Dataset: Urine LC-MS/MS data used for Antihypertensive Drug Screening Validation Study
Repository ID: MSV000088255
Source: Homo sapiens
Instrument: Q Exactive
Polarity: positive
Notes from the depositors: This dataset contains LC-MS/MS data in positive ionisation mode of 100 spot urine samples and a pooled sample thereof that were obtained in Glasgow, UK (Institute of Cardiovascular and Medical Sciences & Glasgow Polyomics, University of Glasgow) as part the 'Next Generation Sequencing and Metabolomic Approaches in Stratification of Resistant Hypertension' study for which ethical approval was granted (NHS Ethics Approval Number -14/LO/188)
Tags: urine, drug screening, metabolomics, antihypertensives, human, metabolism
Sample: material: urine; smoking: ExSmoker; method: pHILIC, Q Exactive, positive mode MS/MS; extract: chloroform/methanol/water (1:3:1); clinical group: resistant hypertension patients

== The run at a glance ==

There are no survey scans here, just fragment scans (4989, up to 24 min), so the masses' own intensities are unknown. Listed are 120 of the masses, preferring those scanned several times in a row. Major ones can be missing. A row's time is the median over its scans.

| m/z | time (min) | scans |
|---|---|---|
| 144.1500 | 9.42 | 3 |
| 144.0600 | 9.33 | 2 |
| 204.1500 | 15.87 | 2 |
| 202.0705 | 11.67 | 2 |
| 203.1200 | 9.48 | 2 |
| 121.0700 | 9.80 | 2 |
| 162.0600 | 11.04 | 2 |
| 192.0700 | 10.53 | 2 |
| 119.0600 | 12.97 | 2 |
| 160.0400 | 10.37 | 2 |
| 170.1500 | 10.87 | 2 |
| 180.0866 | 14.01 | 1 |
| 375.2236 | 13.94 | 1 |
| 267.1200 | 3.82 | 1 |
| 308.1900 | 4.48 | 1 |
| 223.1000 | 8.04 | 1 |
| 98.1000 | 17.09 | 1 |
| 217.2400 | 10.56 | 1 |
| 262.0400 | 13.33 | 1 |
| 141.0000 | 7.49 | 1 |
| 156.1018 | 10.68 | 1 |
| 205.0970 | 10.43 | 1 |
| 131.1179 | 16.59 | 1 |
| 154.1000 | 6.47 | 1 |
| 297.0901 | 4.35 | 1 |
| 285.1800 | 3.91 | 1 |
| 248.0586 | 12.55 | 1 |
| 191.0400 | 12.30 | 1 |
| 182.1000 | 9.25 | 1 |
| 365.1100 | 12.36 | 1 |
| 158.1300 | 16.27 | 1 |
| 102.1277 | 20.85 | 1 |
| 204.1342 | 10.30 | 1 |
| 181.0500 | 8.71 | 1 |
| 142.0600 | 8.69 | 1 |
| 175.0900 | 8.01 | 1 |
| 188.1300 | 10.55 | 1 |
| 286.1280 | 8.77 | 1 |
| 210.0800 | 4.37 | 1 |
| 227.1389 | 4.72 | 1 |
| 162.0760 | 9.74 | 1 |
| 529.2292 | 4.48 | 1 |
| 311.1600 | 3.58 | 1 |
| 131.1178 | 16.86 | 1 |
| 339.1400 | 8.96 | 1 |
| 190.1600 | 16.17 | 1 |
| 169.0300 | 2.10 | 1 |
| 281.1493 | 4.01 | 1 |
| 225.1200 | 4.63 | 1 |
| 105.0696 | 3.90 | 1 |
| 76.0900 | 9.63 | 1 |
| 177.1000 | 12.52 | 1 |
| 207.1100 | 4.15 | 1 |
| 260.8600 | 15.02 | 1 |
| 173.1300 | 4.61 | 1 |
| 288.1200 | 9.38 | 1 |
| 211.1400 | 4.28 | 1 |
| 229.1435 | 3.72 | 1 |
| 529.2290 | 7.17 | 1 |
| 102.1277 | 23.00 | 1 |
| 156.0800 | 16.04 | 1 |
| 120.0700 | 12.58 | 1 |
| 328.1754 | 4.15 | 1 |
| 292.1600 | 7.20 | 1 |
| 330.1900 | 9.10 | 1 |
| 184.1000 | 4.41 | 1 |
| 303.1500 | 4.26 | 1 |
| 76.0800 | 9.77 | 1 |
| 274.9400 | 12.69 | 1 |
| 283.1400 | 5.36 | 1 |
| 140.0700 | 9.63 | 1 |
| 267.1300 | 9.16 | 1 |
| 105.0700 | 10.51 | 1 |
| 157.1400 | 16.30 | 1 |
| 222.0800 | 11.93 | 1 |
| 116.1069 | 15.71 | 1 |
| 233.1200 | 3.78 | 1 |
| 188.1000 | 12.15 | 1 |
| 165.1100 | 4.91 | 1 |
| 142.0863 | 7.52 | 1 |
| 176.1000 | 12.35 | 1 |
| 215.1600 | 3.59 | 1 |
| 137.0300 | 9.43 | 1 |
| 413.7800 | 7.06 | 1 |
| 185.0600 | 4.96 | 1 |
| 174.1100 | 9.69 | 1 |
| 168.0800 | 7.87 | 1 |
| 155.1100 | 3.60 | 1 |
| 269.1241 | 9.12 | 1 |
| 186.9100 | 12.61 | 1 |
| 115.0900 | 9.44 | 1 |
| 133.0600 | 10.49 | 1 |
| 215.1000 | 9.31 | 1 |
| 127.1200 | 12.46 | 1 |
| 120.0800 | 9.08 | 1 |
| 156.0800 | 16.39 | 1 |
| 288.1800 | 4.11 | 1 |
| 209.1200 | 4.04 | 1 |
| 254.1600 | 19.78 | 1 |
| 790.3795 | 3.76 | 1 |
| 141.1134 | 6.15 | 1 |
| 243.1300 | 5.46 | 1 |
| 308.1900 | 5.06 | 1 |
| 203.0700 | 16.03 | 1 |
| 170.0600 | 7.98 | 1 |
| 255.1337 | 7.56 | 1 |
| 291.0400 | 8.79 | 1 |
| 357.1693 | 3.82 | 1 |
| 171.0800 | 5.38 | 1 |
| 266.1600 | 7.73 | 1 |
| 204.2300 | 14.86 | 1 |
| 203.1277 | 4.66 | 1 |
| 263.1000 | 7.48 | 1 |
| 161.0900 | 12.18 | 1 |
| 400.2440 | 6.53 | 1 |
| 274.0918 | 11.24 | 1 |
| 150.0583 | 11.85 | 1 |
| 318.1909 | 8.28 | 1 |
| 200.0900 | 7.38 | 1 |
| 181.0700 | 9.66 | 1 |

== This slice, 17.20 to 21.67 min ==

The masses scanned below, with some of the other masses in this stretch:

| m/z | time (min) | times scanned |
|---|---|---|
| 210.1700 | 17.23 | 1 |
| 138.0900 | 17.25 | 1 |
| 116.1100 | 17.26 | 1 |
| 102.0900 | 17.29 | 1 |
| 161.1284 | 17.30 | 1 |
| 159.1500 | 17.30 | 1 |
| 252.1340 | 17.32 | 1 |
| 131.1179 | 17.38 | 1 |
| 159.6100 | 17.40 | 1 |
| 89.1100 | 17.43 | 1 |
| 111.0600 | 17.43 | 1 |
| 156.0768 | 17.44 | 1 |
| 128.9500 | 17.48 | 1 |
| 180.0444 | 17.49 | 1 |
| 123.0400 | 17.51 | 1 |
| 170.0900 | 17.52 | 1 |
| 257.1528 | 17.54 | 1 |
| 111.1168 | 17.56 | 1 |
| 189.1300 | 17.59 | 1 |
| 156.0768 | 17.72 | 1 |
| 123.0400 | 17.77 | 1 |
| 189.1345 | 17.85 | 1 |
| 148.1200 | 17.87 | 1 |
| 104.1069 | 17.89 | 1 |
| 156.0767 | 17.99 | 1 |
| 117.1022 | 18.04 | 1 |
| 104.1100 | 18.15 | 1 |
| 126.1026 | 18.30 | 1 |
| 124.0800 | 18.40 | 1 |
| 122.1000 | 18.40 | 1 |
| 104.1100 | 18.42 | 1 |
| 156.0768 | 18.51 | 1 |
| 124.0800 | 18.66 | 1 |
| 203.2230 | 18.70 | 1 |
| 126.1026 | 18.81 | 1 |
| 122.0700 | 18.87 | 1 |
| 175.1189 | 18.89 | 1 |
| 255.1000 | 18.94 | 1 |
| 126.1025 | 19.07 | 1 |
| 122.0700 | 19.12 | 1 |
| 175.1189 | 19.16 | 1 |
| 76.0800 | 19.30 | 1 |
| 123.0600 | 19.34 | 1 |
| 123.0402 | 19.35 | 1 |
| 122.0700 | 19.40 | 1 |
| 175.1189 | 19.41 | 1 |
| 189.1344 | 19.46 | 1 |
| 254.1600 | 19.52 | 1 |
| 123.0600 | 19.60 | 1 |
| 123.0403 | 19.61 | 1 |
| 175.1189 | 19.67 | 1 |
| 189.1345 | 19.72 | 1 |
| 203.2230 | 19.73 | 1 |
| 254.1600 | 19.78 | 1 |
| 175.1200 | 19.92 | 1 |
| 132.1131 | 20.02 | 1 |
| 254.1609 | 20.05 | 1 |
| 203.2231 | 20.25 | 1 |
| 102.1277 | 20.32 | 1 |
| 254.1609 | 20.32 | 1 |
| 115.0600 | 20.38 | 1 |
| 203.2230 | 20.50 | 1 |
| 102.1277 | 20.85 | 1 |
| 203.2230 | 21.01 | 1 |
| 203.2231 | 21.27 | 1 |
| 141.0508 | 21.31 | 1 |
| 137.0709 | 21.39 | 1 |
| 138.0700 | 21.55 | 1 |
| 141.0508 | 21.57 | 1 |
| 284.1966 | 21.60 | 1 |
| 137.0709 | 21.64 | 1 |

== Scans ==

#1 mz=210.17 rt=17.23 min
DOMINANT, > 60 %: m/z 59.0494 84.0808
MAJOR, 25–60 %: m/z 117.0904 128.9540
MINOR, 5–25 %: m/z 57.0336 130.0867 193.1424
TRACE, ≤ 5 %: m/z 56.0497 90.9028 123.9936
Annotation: No confident match or formula.

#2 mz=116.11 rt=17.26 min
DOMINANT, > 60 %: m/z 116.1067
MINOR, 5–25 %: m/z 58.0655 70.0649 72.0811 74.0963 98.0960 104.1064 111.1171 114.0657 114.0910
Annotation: No confident match or formula.

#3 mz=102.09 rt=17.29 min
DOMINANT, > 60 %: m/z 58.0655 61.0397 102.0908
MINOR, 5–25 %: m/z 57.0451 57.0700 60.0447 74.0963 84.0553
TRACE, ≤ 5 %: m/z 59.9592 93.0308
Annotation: Small ions: 74.0963 C4H12N+, 60.0447 C2H6NO+, 58.0655 C3H8N+, 57.0700 C4H9+, 57.0451 C2H5N2+.

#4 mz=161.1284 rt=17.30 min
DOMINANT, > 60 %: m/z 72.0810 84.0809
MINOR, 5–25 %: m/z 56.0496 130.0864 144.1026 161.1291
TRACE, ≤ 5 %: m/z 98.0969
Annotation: Level 3: C7H16N2O2 | [M+H]+ | N-Methyllysine or isomer | CNCCCCC(N)C(=O)O. (Organic acids and derivatives / Carboxylic acids and derivatives).
Assigned peaks:
  161.1291 precursor
  144.1026 C7H14NO2+ (NH3 lost)
  130.0864 C6H12NO2+ (CH5N lost)
  98.0969 C6H12N+ (CH5NO2 lost)
  84.0809 C5H10N+ (C2H7NO2 lost)
  56.0496 C3H6N+ (C4H11NO2 lost)

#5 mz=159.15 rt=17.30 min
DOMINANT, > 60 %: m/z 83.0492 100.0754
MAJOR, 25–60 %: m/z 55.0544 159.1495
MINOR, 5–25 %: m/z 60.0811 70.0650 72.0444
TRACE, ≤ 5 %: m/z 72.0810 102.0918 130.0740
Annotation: Small ions: 100.0754 C5H10NO+, 72.0444 C3H6NO+, 70.0650 C4H8N+, 60.0811 C3H10N+, 55.0544 C4H7+.

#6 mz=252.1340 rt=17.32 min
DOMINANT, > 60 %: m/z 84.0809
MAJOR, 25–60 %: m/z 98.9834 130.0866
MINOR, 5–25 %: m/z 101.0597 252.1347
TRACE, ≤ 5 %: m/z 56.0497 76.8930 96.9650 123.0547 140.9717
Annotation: Small ions: 130.0866 C6H12NO2+, 101.0597 C5H9O2+, 84.0809 C5H10N+.

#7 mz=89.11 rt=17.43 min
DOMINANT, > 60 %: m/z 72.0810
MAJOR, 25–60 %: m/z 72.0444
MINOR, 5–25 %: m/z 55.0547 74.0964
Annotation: Unassigned.

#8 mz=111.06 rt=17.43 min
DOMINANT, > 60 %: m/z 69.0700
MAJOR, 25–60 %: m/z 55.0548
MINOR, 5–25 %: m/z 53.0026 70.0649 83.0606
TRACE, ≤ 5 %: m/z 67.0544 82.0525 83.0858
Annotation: Unknown.

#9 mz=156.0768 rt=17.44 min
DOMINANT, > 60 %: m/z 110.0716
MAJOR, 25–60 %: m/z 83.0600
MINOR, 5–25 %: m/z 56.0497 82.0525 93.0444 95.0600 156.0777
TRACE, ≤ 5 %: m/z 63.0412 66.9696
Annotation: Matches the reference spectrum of histidine. Formula C6H9N3O2, ion [M+H]+, structure NC(Cc1cnc[nH]1)C(=O)O. Class: Organic acids and derivatives > Carboxylic acids and derivatives.
Assigned peaks:
  156.0777 precursor
  110.0716 C5H8N3+ histidine immonium
  95.0600 C5H7N2+ (CH3NO2 lost)
  93.0444 C5H5N2+ (CH5NO2 lost)
  83.0600 C4H7N2+ (piece *Cc1cnc[nH]1)
  56.0497 C3H6N+ (C3H4N2O2 lost)

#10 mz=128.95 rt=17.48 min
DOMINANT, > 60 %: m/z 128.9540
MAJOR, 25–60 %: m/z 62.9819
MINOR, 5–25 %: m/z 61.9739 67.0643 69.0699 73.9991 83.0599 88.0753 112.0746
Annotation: Unassigned.

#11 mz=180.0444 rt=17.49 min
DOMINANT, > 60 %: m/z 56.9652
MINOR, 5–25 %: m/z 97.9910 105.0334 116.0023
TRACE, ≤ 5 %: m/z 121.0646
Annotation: Reads as calcium adduct ion (CaC6H10N3O+).

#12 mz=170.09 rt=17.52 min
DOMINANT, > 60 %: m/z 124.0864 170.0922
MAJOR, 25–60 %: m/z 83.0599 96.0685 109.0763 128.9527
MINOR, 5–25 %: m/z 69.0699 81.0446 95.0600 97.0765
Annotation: Small ions: 124.0864 C6H10N3+, 83.0599 C4H7N2+.

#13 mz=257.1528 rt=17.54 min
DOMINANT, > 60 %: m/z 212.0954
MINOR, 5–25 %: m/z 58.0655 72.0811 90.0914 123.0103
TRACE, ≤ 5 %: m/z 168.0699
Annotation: Small ions: 90.0914 C4H12NO+, 72.0811 C4H10N+, 58.0655 C3H8N+.

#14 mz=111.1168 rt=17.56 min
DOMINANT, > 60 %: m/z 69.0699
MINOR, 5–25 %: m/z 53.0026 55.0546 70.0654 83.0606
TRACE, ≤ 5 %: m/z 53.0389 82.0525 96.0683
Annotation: Small ions: 69.0699 C5H9+, 55.0546 C4H7+.

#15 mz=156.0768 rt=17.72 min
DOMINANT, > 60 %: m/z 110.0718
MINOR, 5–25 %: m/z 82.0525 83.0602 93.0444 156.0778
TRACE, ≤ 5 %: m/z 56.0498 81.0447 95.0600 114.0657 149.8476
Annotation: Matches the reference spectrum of histidine. Formula C6H9N3O2, ion [M+H]+, structure NC(Cc1cnc[nH]1)C(=O)O. Isomers are not excluded. (Carboxylic acids and derivatives).
Assigned peaks:
  156.0778 precursor
  110.0718 C5H8N3+ histidine immonium
  95.0600 C5H7N2+ (CH3NO2 lost)
  93.0444 C5H5N2+ (CH5NO2 lost)
  83.0602 C4H7N2+ (piece *Cc1cnc[nH]1)
  81.0447 C4H5N2+ (piece *Cc1cnc[nH]1)
  56.0498 C3H6N+ (C3H4N2O2 lost)

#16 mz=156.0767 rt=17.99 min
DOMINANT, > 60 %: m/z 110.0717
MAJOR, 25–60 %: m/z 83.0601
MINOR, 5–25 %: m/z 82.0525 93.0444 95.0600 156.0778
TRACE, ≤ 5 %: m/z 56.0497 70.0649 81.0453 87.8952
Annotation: [M+H]+ of histidine (C6H9N3O2); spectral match. NC(Cc1cnc[nH]1)C(=O)O. Belongs to Carboxylic acids and derivatives.
Assigned peaks:
  156.0778 precursor
  110.0717 C5H8N3+ histidine immonium
  95.0600 C5H7N2+ (CH3NO2 lost)
  93.0444 C5H5N2+ (CH5NO2 lost)
  83.0601 C4H7N2+ (piece *Cc1cnc[nH]1)
  81.0453 C4H5N2+ (piece *Cc1cnc[nH]1)
  56.0497 C3H6N+ (C3H4N2O2 lost)

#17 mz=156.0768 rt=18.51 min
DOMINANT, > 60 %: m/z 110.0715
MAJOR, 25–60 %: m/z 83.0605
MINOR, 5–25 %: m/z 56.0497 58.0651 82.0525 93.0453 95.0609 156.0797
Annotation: histidine, C6H9N3O2, [M+H]+, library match (level 2). SMILES NC(Cc1cnc[nH]1)C(=O)O. (Carboxylic acids and derivatives).
Assigned peaks:
  110.0715 C5H8N3+ histidine immonium
  95.0609 C5H7N2+ (CH3NO2 lost)
  93.0453 C5H5N2+ (CH5NO2 lost)
  83.0605 C4H7N2+ (piece *Cc1cnc[nH]1)
  56.0497 C3H6N+ (C3H4N2O2 lost)

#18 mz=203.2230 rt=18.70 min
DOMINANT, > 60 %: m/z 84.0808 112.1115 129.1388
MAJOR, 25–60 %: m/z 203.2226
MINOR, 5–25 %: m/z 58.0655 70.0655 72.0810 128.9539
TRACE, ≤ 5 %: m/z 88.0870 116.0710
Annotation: Neutral formula C10H26N4 ([M+H]+); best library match Spermine, SMILES NCCCNCCCCNCCCN. (Organic nitrogen compounds / Organonitrogen compounds).
Assigned peaks:
  203.2226 precursor
  129.1388 C7H17N2+ (piece *CCCCNCCCN)
  84.0808 C5H10N+
  72.0810 C4H10N+ (C6H17N3 lost)
  70.0655 C4H8N+
  58.0655 C3H8N+ (C7H19N3 lost)

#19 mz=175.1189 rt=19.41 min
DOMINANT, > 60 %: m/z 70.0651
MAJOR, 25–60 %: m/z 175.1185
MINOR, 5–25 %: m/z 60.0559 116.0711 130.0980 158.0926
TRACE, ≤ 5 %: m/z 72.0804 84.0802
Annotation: [M+H]+ of Arginine (C6H14N4O2); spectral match. N=C(N)NCCCC(N)C(=O)O Stereochemistry is not determined. Class: Carboxylic acids and derivatives.
Assigned peaks:
  175.1185 precursor
  158.0926 C6H12N3O2+ (NH3 lost)
  130.0980 C5H12N3O+ (CH3NO lost)
  116.0711 C5H10NO2+ (piece *CCCC(N)C(=O)O)
  72.0804 C4H10N+ (C2H5N3O2 lost)
  70.0651 C4H8N+ (C2H7N3O2 lost)

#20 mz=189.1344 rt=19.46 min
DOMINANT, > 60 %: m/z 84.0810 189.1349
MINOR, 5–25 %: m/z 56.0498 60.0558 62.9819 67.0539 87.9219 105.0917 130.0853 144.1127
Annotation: C7H16N4O2, [M+H]+: Homoarginine or an isomer (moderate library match). N=C(N)NCCCCC(N)C(=O)O. Compound class: Carboxylic acids and derivatives.
Assigned peaks:
  189.1349 precursor
  144.1127 C6H14N3O+ (CH3NO lost)
  130.0853 C6H12NO2+ (CH5N3 lost)
  84.0810 C5H10N+ (C2H7N3O2 lost)
  67.0539 C5H7+ (C2H10N4O2 lost)
  56.0498 C3H6N+ (C4H11N3O2 lost)

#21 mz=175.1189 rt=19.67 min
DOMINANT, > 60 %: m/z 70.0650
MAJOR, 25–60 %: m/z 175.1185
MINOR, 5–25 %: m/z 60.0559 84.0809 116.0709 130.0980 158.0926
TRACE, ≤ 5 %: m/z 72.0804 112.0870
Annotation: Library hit: Arginine; C6H14N4O2; [M+H]+; N(CCCC(N)C(=O)O)C(=N)N. Compound class: Organic acids and derivatives > Carboxylic acids and derivatives.
Assigned peaks:
  175.1185 precursor
  158.0926 C6H12N3O2+ (NH3 lost)
  130.0980 C5H12N3O+ (CH3NO lost)
  116.0709 C5H10NO2+ (piece *CCCC(N)C(=O)O)
  112.0870 C5H10N3+ (CH5NO2 lost)
  72.0804 C4H10N+ (C2H5N3O2 lost)
  70.0650 C4H8N+ (C2H7N3O2 lost)

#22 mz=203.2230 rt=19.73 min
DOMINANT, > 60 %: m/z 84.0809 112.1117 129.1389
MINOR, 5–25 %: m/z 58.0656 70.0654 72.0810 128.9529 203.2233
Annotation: C10H26N4, seen as [M+H]+. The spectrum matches Spermine, NCCCNCCCCNCCCN (MSI level 2). A positional isomer or stereoisomer could give the same spectrum. Class: Organic nitrogen compounds / Organonitrogen compounds.
Assigned peaks:
  203.2233 precursor
  129.1389 C7H17N2+ (piece *CCCCNCCCN)
  84.0809 C5H10N+
  72.0810 C4H10N+ (C6H17N3 lost)
  70.0654 C4H8N+
  58.0656 C3H8N+ (C7H19N3 lost)

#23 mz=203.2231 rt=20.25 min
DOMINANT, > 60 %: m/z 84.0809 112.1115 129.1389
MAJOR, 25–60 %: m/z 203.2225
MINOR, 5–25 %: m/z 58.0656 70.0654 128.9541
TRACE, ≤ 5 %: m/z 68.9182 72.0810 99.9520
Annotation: [M+H]+ of Spermine (C10H26N4); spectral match. NCCCNCCCCNCCCN. (Organonitrogen compounds).
Assigned peaks:
  203.2225 precursor
  129.1389 C7H17N2+ (piece *CCCCNCCCN)
  84.0809 C5H10N+
  72.0810 C4H10N+ (C6H17N3 lost)
  70.0654 C4H8N+
  58.0656 C3H8N+ (C7H19N3 lost)

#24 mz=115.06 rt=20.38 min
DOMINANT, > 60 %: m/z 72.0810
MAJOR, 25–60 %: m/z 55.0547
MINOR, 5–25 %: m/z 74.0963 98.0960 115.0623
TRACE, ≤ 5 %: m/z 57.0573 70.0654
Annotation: Small ions: 55.0547 C4H7+.

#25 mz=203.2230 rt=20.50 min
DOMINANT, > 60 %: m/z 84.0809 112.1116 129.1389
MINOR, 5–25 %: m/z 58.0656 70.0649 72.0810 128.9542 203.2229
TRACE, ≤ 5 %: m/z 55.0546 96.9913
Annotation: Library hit: Spermine; C10H26N4; [M+H]+; NCCCNCCCCNCCCN. Isomers are not excluded. Class: Organonitrogen compounds.
Assigned peaks:
  203.2229 precursor
  129.1389 C7H17N2+ (piece *CCCCNCCCN)
  84.0809 C5H10N+
  72.0810 C4H10N+ (C6H17N3 lost)
  70.0649 C4H8N+
  58.0656 C3H8N+ (C7H19N3 lost)

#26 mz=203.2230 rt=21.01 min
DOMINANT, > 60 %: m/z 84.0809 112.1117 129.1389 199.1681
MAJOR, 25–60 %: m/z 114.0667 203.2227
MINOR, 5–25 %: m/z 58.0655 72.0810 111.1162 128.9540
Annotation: Small ions: 129.1389 C7H17N2+, 72.0810 C4H10N+, 58.0655 C3H8N+.

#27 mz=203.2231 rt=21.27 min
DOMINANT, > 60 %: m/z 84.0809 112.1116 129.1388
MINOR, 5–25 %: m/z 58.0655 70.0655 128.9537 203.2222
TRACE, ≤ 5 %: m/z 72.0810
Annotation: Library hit: Spermine; C10H26N4; [M+H]+; NCCCNCCCCNCCCN. No standard was run, so an isomer is possible. Compound class: Organic nitrogen compounds / Organonitrogen compounds.
Assigned peaks:
  203.2222 precursor
  129.1388 C7H17N2+ (piece *CCCCNCCCN)
  84.0809 C5H10N+
  72.0810 C4H10N+ (C6H17N3 lost)
  70.0655 C4H8N+
  58.0655 C3H8N+ (C7H19N3 lost)

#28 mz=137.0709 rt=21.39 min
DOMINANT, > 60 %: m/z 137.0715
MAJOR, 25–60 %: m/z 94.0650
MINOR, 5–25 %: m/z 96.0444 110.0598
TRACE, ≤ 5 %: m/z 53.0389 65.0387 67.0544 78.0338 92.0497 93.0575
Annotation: 1-Methylnicotinamide, C7H9N2O, [M]+, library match (level 2). SMILES c1ccc(C(N)=O)c[n+]1C. Belongs to Organoheterocyclic compounds > Pyridines and derivatives.
Assigned peaks:
  137.0715 precursor
  110.0598 C6H8NO+ (HCN lost)
  96.0444 C5H6NO+ (C2H3N lost)
  94.0650 C6H8N+ (HNCO lost)
  92.0497 C6H6N+ (CH3NO lost)
  78.0338 C5H4N+ (C2H5NO lost)
  67.0544 C5H7+ (C2H2N2O lost)
  65.0387 C5H5+ (C2H4N2O lost)
  53.0389 C4H5+ (C3H4N2O lost)

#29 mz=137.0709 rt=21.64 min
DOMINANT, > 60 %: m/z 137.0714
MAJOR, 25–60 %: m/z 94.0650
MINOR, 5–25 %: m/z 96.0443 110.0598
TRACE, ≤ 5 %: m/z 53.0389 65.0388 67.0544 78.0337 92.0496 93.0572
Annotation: Level 2: 1-Methylnicotinamide | C7H9N2O | [M]+ | C[n+]1cccc(C(N)=O)c1. Compound class: Pyridines and derivatives.
Assigned peaks:
  137.0714 precursor
  110.0598 C6H8NO+ (HCN lost)
  96.0443 C5H6NO+ (C2H3N lost)
  94.0650 C6H8N+ (HNCO lost)
  92.0496 C6H6N+ (CH3NO lost)
  78.0337 C5H4N+ (C2H5NO lost)
  67.0544 C5H7+ (C2H2N2O lost)
  65.0388 C5H5+ (C2H4N2O lost)
  53.0389 C4H5+ (C3H4N2O lost)

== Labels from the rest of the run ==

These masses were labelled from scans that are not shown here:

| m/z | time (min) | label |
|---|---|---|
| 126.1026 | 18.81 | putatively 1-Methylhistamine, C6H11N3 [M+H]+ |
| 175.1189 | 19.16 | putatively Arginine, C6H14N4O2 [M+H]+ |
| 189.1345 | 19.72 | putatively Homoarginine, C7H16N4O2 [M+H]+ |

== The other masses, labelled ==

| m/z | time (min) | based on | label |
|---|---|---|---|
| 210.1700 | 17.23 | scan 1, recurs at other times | unassigned (perhaps background, or a peak's tail) |
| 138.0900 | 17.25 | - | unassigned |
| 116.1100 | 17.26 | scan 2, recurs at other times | unassigned (perhaps background, or a peak's tail) |
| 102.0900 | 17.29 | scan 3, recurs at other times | unassigned (perhaps background, or a peak's tail) |
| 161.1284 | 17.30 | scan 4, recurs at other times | tentatively N-Methyllysine or an isomer, C7H16N2O2 [M+H]+ (perhaps background, or a peak's tail) |
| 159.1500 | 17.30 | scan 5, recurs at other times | unassigned (perhaps background, or a peak's tail) |
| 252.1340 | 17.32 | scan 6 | unassigned |
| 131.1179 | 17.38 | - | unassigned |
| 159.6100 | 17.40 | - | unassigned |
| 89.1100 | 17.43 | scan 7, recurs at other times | unassigned (perhaps background, or a peak's tail) |
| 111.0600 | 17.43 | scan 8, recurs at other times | unassigned (perhaps background, or a peak's tail) |
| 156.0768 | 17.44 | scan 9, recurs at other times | putatively histidine, C6H9N3O2 [M+H]+ (perhaps background, or a peak's tail) |
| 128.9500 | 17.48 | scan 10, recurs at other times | unassigned (perhaps background, or a peak's tail) |
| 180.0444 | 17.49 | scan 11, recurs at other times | probably a calcium adduct ion (perhaps background, or a peak's tail) |
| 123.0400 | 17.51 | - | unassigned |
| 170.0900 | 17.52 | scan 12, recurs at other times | unassigned (perhaps background, or a peak's tail) |
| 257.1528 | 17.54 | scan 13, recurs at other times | unassigned (perhaps background, or a peak's tail) |
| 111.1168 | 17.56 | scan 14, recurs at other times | unassigned (perhaps background, or a peak's tail) |
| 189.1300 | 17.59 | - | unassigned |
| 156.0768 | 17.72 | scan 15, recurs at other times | putatively histidine, C6H9N3O2 [M+H]+ (perhaps background, or a peak's tail) |
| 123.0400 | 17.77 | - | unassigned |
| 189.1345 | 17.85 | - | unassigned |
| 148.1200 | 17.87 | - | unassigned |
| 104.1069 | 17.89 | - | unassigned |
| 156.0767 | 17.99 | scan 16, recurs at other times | putatively histidine, C6H9N3O2 [M+H]+ (perhaps background, or a peak's tail) |
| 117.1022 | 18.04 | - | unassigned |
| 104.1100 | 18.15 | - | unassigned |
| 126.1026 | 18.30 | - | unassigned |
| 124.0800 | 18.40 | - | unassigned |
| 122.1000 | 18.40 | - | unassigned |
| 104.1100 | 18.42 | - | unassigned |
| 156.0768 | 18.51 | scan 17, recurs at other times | putatively histidine, C6H9N3O2 [M+H]+ (perhaps background, or a peak's tail) |
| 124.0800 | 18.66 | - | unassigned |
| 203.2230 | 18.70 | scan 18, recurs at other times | putatively Spermine, C10H26N4 [M+H]+ (perhaps background, or a peak's tail) |
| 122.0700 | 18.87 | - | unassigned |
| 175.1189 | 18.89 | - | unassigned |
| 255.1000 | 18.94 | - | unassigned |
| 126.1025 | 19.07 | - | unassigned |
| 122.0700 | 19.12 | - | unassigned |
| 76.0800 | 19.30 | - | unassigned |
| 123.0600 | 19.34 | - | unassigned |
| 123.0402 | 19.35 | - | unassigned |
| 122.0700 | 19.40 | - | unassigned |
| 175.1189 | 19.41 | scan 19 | putatively Arginine, C6H14N4O2 [M+H]+ |
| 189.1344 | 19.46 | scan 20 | tentatively Homoarginine or an isomer, C7H16N4O2 [M+H]+ |
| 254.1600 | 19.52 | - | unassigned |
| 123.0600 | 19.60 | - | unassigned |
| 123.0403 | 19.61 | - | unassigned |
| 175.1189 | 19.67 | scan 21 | putatively Arginine, C6H14N4O2 [M+H]+ |
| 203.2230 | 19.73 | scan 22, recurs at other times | putatively Spermine, C10H26N4 [M+H]+ (perhaps background, or a peak's tail) |
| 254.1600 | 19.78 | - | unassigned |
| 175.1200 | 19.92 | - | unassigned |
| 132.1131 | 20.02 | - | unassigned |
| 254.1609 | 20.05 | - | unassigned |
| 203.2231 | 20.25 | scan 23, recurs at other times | putatively Spermine, C10H26N4 [M+H]+ (perhaps background, or a peak's tail) |
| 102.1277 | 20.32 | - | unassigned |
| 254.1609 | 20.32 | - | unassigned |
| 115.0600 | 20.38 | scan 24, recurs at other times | unassigned (perhaps background, or a peak's tail) |
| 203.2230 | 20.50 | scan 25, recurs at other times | putatively Spermine, C10H26N4 [M+H]+ (perhaps background, or a peak's tail) |
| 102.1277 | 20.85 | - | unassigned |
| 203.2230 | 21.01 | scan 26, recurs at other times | unassigned (perhaps background, or a peak's tail) |
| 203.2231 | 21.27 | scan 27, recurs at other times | putatively Spermine, C10H26N4 [M+H]+ (perhaps background, or a peak's tail) |
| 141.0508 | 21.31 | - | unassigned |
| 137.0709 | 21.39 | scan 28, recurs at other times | putatively 1-Methylnicotinamide, C7H9N2O [M]+ (perhaps background, or a peak's tail) |
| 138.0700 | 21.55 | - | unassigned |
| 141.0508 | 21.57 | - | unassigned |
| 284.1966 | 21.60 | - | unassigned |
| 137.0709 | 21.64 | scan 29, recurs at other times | putatively 1-Methylnicotinamide, C7H9N2O [M]+ (perhaps background, or a peak's tail) |